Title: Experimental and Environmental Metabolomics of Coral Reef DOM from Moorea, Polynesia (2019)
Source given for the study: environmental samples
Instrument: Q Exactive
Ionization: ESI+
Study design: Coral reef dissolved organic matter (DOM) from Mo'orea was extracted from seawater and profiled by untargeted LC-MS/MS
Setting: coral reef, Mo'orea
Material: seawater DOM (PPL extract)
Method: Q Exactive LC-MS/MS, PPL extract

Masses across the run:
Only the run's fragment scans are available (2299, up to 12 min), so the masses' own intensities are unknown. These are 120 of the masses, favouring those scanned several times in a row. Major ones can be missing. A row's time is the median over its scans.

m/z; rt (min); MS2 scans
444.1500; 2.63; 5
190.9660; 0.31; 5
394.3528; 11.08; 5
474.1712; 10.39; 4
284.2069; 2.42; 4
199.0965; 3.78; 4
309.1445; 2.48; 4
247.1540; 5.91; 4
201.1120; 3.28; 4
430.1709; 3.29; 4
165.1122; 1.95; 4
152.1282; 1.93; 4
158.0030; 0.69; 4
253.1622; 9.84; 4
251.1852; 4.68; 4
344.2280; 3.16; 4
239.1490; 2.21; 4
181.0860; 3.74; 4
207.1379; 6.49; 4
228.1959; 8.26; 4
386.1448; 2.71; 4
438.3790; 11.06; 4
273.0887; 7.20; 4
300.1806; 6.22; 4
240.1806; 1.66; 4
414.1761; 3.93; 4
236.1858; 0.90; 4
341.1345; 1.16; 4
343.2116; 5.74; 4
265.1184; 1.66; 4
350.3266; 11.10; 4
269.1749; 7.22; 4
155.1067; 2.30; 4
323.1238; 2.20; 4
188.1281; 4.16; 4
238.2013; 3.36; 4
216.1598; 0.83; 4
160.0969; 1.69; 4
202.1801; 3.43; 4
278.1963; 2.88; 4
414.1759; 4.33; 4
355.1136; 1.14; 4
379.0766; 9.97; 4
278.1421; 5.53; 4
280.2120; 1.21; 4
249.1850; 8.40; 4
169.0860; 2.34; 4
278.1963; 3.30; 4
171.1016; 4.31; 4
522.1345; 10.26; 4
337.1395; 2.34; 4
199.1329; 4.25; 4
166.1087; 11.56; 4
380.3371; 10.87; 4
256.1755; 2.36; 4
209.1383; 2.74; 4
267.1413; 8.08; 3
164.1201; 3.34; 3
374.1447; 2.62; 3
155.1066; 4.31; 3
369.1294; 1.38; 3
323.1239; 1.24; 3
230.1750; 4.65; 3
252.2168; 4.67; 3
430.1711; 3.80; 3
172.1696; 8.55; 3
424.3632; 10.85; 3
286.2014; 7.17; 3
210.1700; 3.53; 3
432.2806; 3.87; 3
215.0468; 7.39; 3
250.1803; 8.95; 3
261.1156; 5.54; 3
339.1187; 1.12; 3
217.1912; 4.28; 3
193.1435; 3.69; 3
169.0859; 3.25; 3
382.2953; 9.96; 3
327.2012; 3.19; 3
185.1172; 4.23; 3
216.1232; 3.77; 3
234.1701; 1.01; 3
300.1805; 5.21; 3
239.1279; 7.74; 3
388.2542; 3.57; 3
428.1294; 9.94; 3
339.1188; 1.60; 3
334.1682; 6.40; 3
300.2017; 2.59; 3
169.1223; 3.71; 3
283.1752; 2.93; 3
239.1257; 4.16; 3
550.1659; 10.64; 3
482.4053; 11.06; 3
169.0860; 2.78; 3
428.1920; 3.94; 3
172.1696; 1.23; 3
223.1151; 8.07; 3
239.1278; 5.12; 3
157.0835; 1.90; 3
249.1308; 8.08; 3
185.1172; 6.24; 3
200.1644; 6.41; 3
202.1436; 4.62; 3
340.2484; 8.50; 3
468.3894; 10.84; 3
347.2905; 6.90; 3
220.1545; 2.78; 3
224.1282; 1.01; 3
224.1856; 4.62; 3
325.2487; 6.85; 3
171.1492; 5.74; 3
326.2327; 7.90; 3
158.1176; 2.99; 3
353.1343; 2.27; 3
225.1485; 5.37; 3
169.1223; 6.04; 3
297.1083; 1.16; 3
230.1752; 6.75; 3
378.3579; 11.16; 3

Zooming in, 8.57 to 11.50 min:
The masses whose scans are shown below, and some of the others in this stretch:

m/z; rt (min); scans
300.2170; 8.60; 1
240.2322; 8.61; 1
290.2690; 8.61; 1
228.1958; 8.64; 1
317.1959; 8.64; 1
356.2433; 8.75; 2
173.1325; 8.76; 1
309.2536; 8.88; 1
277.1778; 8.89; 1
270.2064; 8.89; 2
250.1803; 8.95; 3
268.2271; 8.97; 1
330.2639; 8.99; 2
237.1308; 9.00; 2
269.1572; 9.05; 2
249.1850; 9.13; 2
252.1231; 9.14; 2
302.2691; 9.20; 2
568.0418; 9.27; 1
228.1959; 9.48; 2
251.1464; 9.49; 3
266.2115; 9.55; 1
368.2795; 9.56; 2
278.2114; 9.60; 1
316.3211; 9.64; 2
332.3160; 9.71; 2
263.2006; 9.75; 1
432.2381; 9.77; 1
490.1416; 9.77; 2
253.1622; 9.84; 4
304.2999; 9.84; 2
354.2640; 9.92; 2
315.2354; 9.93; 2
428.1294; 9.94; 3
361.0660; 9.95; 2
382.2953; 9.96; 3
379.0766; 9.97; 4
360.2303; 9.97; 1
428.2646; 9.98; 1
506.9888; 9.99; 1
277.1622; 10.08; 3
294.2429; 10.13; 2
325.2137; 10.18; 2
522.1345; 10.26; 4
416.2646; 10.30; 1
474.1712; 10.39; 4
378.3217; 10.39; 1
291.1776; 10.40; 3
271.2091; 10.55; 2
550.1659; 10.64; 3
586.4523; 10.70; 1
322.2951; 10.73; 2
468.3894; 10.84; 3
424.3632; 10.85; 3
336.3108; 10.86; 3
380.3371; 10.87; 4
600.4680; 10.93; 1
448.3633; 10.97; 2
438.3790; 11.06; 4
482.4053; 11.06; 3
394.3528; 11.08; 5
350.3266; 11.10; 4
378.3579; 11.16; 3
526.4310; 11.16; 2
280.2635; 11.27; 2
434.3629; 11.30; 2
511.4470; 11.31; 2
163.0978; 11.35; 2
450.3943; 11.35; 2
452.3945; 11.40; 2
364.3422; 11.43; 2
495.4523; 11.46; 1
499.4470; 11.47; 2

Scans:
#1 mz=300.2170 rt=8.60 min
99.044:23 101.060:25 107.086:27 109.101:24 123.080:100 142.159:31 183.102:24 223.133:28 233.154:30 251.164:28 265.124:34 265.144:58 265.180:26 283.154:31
The ion is C16H30NO4+.
Peak assignments: 265.180 C16H25O3+ (loss of H2O + NH3) | 251.164 C15H23O3+ | 233.154 C15H21O2+ | 223.133 C13H19O3+ | 183.102 C10H15O3+ (loss of C6H15NO) | 109.101 C8H13+ (loss of C8H17NO4) | 107.086 C8H11+ (loss of C8H19NO4) | 101.060 C5H9O2+ (loss of C11H21NO2) | 99.044 C5H7O2+

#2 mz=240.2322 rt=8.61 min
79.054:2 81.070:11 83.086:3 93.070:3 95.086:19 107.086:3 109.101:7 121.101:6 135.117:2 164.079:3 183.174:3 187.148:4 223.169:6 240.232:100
The ion is C15H30NO+.
Peak assignments: 240.232 precursor | 183.174 C12H23O+ (loss of C3H7N) | 109.101 C8H13+ (loss of C7H17NO) | 107.086 C8H11+ | 95.086 C7H11+ (loss of C8H19NO) | 93.070 C7H9+ | 83.086 C6H11+ (loss of C9H19NO) | 81.070 C6H9+ (loss of C9H21NO) | 79.054 C6H7+

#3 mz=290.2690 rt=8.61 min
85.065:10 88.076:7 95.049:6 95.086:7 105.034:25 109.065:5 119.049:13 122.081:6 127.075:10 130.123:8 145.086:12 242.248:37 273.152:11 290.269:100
The ion is C16H36NO3+.
Peak assignments: 290.269 precursor | 242.248 C15H32NO+ (loss of CH4O2) | 145.086 C7H13O3+ | 130.123 C7H16NO+ (loss of C9H20O2) | 127.075 C7H11O2+ | 122.081 C4H12NO3+ (loss of C12H24) | 109.065 C7H9O+ | 95.086 C7H11+ | 95.049 C6H7O+ | 88.076 C4H10NO+ | 85.065 C5H9O+

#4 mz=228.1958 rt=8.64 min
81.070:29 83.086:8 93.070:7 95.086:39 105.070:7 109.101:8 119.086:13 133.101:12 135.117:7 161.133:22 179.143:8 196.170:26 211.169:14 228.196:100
The ion is C13H26NO2+.
Peak assignments: 228.196 precursor | 211.169 C13H23O2+ (loss of NH3) | 196.170 C12H22NO+ (loss of CH4O) | 179.143 C12H19O+ | 161.133 C12H17+ | 135.117 C10H15+ | 119.086 C9H11+ | 109.101 C8H13+ (loss of C5H13NO2) | 105.070 C8H9+ | 95.086 C7H11+ (loss of C6H15NO2) | 93.070 C7H9+ | 83.086 C6H11+ (loss of C7H15NO2) | 81.070 C6H9+ (loss of C7H17NO2)

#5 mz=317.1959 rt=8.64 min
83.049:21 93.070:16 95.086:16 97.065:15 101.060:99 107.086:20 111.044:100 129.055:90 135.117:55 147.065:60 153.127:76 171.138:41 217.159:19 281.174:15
C16H29O6+; most likely C16H28O6 as [M+H]+. No structure assigned.
Peak assignments: 281.174 C16H25O4+ (loss of 2 H2O) | 217.159 C15H21O+ | 171.138 C10H19O2+ (loss of C6H10O4) | 153.127 C10H17O+ (loss of C6H12O5) | 147.065 C6H11O4+ (loss of C10H18O2) | 135.117 C10H15+ (loss of C6H14O6) | 129.055 C6H9O3+ (loss of C10H20O3) | 111.044 C6H7O2+ | 107.086 C8H11+ | 101.060 C5H9O2+ | 97.065 C6H9O+ | 95.086 C7H11+ | 93.070 C7H9+ | 83.049 C5H7O+

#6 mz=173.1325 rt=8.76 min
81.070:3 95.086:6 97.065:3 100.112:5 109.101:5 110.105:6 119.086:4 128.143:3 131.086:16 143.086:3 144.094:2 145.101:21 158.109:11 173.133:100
The ion is C13H17+.
Peak assignments: 173.133 precursor | 158.109 C12H14+• | 145.101 C11H13+ (loss of C2H4) | 144.094 C11H12+• | 143.086 C11H11+ (loss of C2H6) | 131.086 C10H11+ (loss of C3H6) | 119.086 C9H11+ (loss of C4H6) | 109.101 C8H13+ (loss of C5H4) | 95.086 C7H11+ (loss of C6H6) | 81.070 C6H9+ (loss of C7H8)

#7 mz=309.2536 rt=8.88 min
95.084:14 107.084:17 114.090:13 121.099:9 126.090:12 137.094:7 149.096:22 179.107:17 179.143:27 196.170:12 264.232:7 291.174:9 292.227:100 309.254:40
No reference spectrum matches. Tentative formulas, best first: C18H33N2O2+ 0.86. Under C18H33N2O2+: peaks explained: 292.227 C18H30NO2+, 264.232 C17H30NO+, 196.170 C12H22NO+, 179.143 C12H19O+, 179.107 C11H15O2+, 149.096 C10H13O+. Mass differences fit NH3 to 292.227.

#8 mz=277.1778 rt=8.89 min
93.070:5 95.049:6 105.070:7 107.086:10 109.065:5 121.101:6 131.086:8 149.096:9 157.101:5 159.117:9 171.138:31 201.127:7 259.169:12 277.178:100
The ion is C15H26NaO3+. Another ion of the same compound would help confirm this.
Peak assignments: 277.178 precursor | 171.138 C10H19O2+ (loss of C5H7NaO) | 159.117 C12H15+ | 157.101 C12H13+ | 149.096 C10H13O+ | 131.086 C10H11+ | 109.065 C7H9O+ (loss of C8H17NaO2) | 107.086 C8H11+ (loss of C7H15NaO3) | 105.070 C8H9+ | 95.049 C6H7O+ (loss of C9H19NaO2) | 93.070 C7H9+ (loss of C8H17NaO3)

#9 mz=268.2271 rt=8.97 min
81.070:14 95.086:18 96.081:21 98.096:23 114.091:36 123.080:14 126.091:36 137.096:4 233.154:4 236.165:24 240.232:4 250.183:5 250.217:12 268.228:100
The ion is C16H30NO2+.
Peak assignments: 268.228 precursor | 250.217 C16H28NO+ (loss of H2O) | 240.232 C15H30NO+ (loss of CO) | 137.096 C9H13O+ (loss of C7H17NO) | 126.091 C7H12NO+ (loss of C9H18O) | 114.091 C6H12NO+ (loss of C10H18O) | 98.096 C6H12N+ (loss of C10H18O2) | 96.081 C6H10N+ (loss of C10H20O2) | 95.086 C7H11+ (loss of C9H19NO2) | 81.070 C6H9+ (loss of C10H21NO2)

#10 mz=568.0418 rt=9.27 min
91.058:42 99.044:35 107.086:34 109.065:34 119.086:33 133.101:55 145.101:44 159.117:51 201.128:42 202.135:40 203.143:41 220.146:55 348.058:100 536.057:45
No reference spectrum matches. Formula: undetermined. Fragments with one fitting formula: 159.117 C12H15+, 145.101 C11H13+, 119.086 C9H11+, 109.065 C7H9O+, 107.086 C8H11+, 99.044 C5H7O2+.

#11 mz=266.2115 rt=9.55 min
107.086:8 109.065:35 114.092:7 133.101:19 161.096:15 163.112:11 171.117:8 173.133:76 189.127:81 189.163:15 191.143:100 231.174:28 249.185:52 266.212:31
The ion is C16H28NO2+.
Peak assignments: 266.212 precursor | 249.185 C16H25O2+ (loss of NH3) | 231.174 C16H23O+ (loss of H2O + NH3) | 191.143 C13H19O+ (loss of C3H9NO) | 189.163 C14H21+ (loss of C2H7NO2) | 189.127 C13H17O+ | 173.133 C13H17+ | 171.117 C13H15+ | 163.112 C11H15O+ (loss of C5H13NO) | 109.065 C7H9O+ (loss of C9H19NO) | 107.086 C8H11+ (loss of C8H17NO2)

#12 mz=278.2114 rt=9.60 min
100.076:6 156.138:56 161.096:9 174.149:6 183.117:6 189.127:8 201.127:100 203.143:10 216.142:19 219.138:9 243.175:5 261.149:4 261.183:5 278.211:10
The ion is C17H28NO2+.
Peak assignments: 278.211 precursor | 243.175 C17H23O+ (loss of H2O + NH3) | 219.138 C14H19O2+ (loss of C3H9N) | 203.143 C14H19O+ (loss of C3H9NO) | 201.127 C14H17O+ | 189.127 C13H17O+ (loss of C4H11NO) | 183.117 C14H15+ | 174.149 C9H20NO2+ (loss of C8H8) | 161.096 C11H13O+ (loss of C6H15NO) | 156.138 C9H18NO+ (loss of C8H10O)

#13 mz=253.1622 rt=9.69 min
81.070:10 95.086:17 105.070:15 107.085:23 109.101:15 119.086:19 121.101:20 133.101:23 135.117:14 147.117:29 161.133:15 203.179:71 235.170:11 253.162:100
Best ion formula, uncertain: C15H25OS+.
Peak assignments: 253.162 precursor | 203.179 C15H23+ (loss of H2OS) | 161.133 C12H17+ (loss of C3H8OS) | 147.117 C11H15+ (loss of C4H10OS) | 135.117 C10H15+ (loss of C5H10OS) | 119.086 C9H11+ (loss of C6H14OS) | 109.101 C8H13+ (loss of C7H12OS) | 107.085 C8H11+ (loss of C7H14OS) | 105.070 C8H9+ (loss of C7H16OS) | 95.086 C7H11+ (loss of C8H14OS) | 81.070 C6H9+ (loss of C9H16OS)

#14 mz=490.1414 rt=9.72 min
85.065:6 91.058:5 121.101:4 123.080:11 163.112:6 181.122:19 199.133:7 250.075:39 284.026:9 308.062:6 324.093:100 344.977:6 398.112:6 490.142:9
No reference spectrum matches. Tentative formulas, best first: C17H32NO11S2+ 0.11. Fragments with one fitting formula: 163.112 C11H15O+, 85.065 C5H9O+.

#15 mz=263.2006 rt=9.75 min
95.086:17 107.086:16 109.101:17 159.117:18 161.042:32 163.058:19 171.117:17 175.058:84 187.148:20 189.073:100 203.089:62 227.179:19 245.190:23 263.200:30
Best ion formula, uncertain: C17H27O2+.

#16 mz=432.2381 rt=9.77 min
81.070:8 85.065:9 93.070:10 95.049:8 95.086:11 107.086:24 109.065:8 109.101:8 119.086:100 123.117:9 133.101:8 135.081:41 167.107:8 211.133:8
The ion is C24H34NO6+.
Peak assignments: 211.133 C12H19O3+ | 167.107 C10H15O2+ | 135.081 C9H11O+ | 123.117 C9H15+ | 119.086 C9H11+ | 109.101 C8H13+ | 109.065 C7H9O+ | 107.086 C8H11+ | 95.086 C7H11+ | 95.049 C6H7O+ | 93.070 C7H9+ | 85.065 C5H9O+ | 81.070 C6H9+

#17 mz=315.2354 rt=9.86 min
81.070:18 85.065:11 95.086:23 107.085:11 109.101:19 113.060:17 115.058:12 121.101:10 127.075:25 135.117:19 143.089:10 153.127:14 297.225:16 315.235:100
Formula only (level 4): ion C18H35O2S+; adduct uncertain.
Peak assignments: 315.235 precursor | 297.225 C18H33OS+ (loss of H2O) | 153.127 C10H17O+ (loss of C8H18OS) | 143.089 C8H15S+ (loss of C10H20O2) | 135.117 C10H15+ | 127.075 C7H11O2+ (loss of C11H24S) | 115.058 C6H11S+ | 113.060 C6H9O2+ | 109.101 C8H13+ | 107.085 C8H11+ | 95.086 C7H11+ | 85.065 C5H9O+ | 81.070 C6H9+

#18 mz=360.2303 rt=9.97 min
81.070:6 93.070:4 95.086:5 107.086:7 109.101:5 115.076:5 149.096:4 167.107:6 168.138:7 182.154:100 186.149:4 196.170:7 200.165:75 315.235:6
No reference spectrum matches. Tentative formulas, best first: C18H35NO4P+ 0.20. Fragments with one fitting formula: 168.138 C10H18NO+, 107.086 C8H11+, 95.086 C7H11+, 81.070 C6H9+.

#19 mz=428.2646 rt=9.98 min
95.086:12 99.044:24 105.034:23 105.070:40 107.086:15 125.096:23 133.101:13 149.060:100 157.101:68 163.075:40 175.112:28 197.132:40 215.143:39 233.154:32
C22H38NO7+; most likely C22H34O7 as [M+NH4]+. No structure assigned.
Peak assignments: 233.154 C15H21O2+ (loss of C7H17NO5) | 215.143 C15H19O+ | 197.132 C15H17+ | 175.112 C12H15O+ | 163.075 C10H11O2+ | 157.101 C12H13+ | 149.060 C9H9O2+ | 125.096 C8H13O+ | 107.086 C8H11+ | 105.070 C8H9+ | 105.034 C7H5O+ | 99.044 C5H7O2+ | 95.086 C7H11+

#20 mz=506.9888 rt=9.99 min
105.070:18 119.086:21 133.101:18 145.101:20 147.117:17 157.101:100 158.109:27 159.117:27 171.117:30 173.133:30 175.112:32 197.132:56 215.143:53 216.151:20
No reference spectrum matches. Formula: undetermined. Fragments with one fitting formula: 173.133 C13H17+, 171.117 C13H15+, 159.117 C12H15+, 157.101 C12H13+, 147.117 C11H15+, 145.101 C11H13+, 119.086 C9H11+, 105.070 C8H9+.

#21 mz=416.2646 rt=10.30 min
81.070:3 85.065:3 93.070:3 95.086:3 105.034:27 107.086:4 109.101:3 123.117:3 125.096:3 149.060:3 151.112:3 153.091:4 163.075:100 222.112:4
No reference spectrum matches. Tentative formulas, best first: C21H38NO7+ 0.90. If right, neutral C21H34O7, [M+NH4]+. Under C21H38NO7+: assigned product ions: 222.112 C12H16NO3+, 163.075 C10H11O2+, 153.091 C9H13O2+, 107.086 C8H11+, 105.034 C7H5O+.

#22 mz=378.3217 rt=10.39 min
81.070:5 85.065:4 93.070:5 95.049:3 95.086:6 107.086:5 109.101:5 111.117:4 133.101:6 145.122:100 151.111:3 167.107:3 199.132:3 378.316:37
The ion is C20H44NO5+. Another ion of the same compound would help confirm this.
Peak assignments: 145.122 C8H17O2+ | 109.101 C8H13+ | 107.086 C8H11+ | 95.086 C7H11+ | 93.070 C7H9+ | 85.065 C5H9O+ | 81.070 C6H9+

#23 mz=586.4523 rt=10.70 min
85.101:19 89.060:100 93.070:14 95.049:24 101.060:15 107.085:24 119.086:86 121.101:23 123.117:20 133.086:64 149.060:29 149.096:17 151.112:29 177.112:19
Best ion formula, uncertain: C29H64NO10+.
Peak assignments: 177.112 C8H17O4+ | 151.112 C10H15O+ | 149.096 C10H13O+ | 149.060 C9H9O2+ | 123.117 C9H15+ | 119.086 C9H11+ | 107.085 C8H11+ | 101.060 C5H9O2+ | 95.049 C6H7O+ | 93.070 C7H9+ | 89.060 C4H9O2+ | 85.101 C6H13+

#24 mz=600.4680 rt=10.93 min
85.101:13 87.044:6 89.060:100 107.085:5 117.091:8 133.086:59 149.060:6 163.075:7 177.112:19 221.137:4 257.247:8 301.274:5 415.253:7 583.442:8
Formula C30H62O10, ion [M+NH4]+. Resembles Polidocanol (CCCCCCCCCCCCOCCOCCOCCOCCOCCOCCOCCOCCOCCO) but not peak for peak; possibly an isomer. Chain, branch and double-bond positions are not determined. (Organic oxygen compounds / Organooxygen compounds).
Peak assignments: 583.442 C30H63O10+ (loss of NH3) | 415.253 C18H39O10+ (loss of C12H27N) | 301.274 C18H37O3+ | 257.247 C16H33O2+ | 177.112 C8H17O4+ | 117.091 C6H13O2+ | 89.060 C4H9O2+ | 87.044 C4H7O2+ | 85.101 C6H13+

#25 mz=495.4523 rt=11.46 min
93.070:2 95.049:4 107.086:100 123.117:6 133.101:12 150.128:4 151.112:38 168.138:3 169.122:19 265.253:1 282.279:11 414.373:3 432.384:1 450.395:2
Level 4: C30H58N2O3 | [M+H]+.
Peak assignments: 282.279 C18H36NO+ | 169.122 C10H17O2+ | 151.112 C10H15O+ | 150.128 C10H16N+ | 123.117 C9H15+ | 107.086 C8H11+ | 95.049 C6H7O+

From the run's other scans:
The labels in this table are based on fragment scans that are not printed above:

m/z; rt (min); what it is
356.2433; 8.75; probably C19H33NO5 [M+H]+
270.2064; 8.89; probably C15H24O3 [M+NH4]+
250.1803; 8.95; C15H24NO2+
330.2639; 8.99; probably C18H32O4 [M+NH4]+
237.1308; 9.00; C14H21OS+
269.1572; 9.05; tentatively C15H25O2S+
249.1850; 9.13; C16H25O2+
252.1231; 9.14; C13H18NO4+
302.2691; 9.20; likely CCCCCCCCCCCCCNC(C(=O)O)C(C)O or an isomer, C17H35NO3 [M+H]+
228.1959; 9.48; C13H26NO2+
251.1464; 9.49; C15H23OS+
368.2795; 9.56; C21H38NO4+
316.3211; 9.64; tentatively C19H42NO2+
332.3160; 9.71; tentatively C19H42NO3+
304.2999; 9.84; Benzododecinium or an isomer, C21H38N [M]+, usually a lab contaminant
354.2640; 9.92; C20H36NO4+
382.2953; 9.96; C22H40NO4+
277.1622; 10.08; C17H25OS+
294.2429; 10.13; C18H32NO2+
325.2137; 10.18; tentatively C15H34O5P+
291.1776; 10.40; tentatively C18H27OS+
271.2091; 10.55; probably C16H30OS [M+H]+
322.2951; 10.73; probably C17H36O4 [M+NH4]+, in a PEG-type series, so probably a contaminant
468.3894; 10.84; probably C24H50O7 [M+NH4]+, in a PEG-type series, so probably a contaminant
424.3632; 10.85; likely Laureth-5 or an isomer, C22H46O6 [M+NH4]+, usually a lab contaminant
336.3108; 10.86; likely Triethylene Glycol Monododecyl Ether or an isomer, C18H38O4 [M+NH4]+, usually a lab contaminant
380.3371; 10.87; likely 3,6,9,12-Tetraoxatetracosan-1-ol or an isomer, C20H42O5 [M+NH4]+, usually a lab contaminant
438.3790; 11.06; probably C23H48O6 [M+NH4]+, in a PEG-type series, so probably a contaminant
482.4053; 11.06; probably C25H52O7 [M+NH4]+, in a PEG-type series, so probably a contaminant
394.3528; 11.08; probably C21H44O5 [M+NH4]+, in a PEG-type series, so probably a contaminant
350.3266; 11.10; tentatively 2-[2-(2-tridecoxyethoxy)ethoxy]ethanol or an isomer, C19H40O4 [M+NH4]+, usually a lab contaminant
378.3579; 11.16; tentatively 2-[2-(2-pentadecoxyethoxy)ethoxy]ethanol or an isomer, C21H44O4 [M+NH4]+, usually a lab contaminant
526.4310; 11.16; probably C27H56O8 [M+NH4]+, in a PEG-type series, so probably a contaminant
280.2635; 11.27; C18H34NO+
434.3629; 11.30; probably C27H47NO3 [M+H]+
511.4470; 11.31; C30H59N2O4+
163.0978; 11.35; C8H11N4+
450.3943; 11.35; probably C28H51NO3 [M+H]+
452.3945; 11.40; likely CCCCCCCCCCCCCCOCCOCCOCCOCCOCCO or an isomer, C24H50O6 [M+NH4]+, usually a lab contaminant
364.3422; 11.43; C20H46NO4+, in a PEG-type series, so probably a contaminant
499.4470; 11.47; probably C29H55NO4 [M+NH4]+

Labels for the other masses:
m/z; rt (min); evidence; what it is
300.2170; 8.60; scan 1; C16H30NO4+
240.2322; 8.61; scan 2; C15H30NO+
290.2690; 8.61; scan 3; C16H36NO3+
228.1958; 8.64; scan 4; C13H26NO2+
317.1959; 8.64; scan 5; probably C16H28O6 [M+H]+
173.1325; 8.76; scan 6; C13H17+
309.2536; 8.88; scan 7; unknown
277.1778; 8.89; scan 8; probably C15H26NaO3+
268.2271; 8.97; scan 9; C16H30NO2+
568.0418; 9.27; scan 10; unknown
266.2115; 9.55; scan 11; C16H28NO2+
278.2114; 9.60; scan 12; C17H28NO2+
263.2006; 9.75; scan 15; tentatively C17H27O2+
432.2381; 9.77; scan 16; C24H34NO6+
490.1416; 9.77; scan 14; unknown
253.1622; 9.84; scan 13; tentatively C15H25OS+
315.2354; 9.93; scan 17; C18H35O2S+
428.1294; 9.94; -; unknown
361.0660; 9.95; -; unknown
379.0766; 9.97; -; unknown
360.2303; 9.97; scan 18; unknown
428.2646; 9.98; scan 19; probably C22H34O7 [M+NH4]+
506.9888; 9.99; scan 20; unknown
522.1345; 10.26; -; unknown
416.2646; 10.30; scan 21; unknown
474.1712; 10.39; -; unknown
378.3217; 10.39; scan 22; probably C20H44NO5+
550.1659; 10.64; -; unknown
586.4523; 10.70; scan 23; tentatively C29H64NO10+, in a PEG-type series, so probably a contaminant
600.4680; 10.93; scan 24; tentatively Polidocanol or an isomer, C30H62O10 [M+NH4]+, usually a lab contaminant
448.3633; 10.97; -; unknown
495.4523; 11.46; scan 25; probably C30H58N2O3 [M+H]+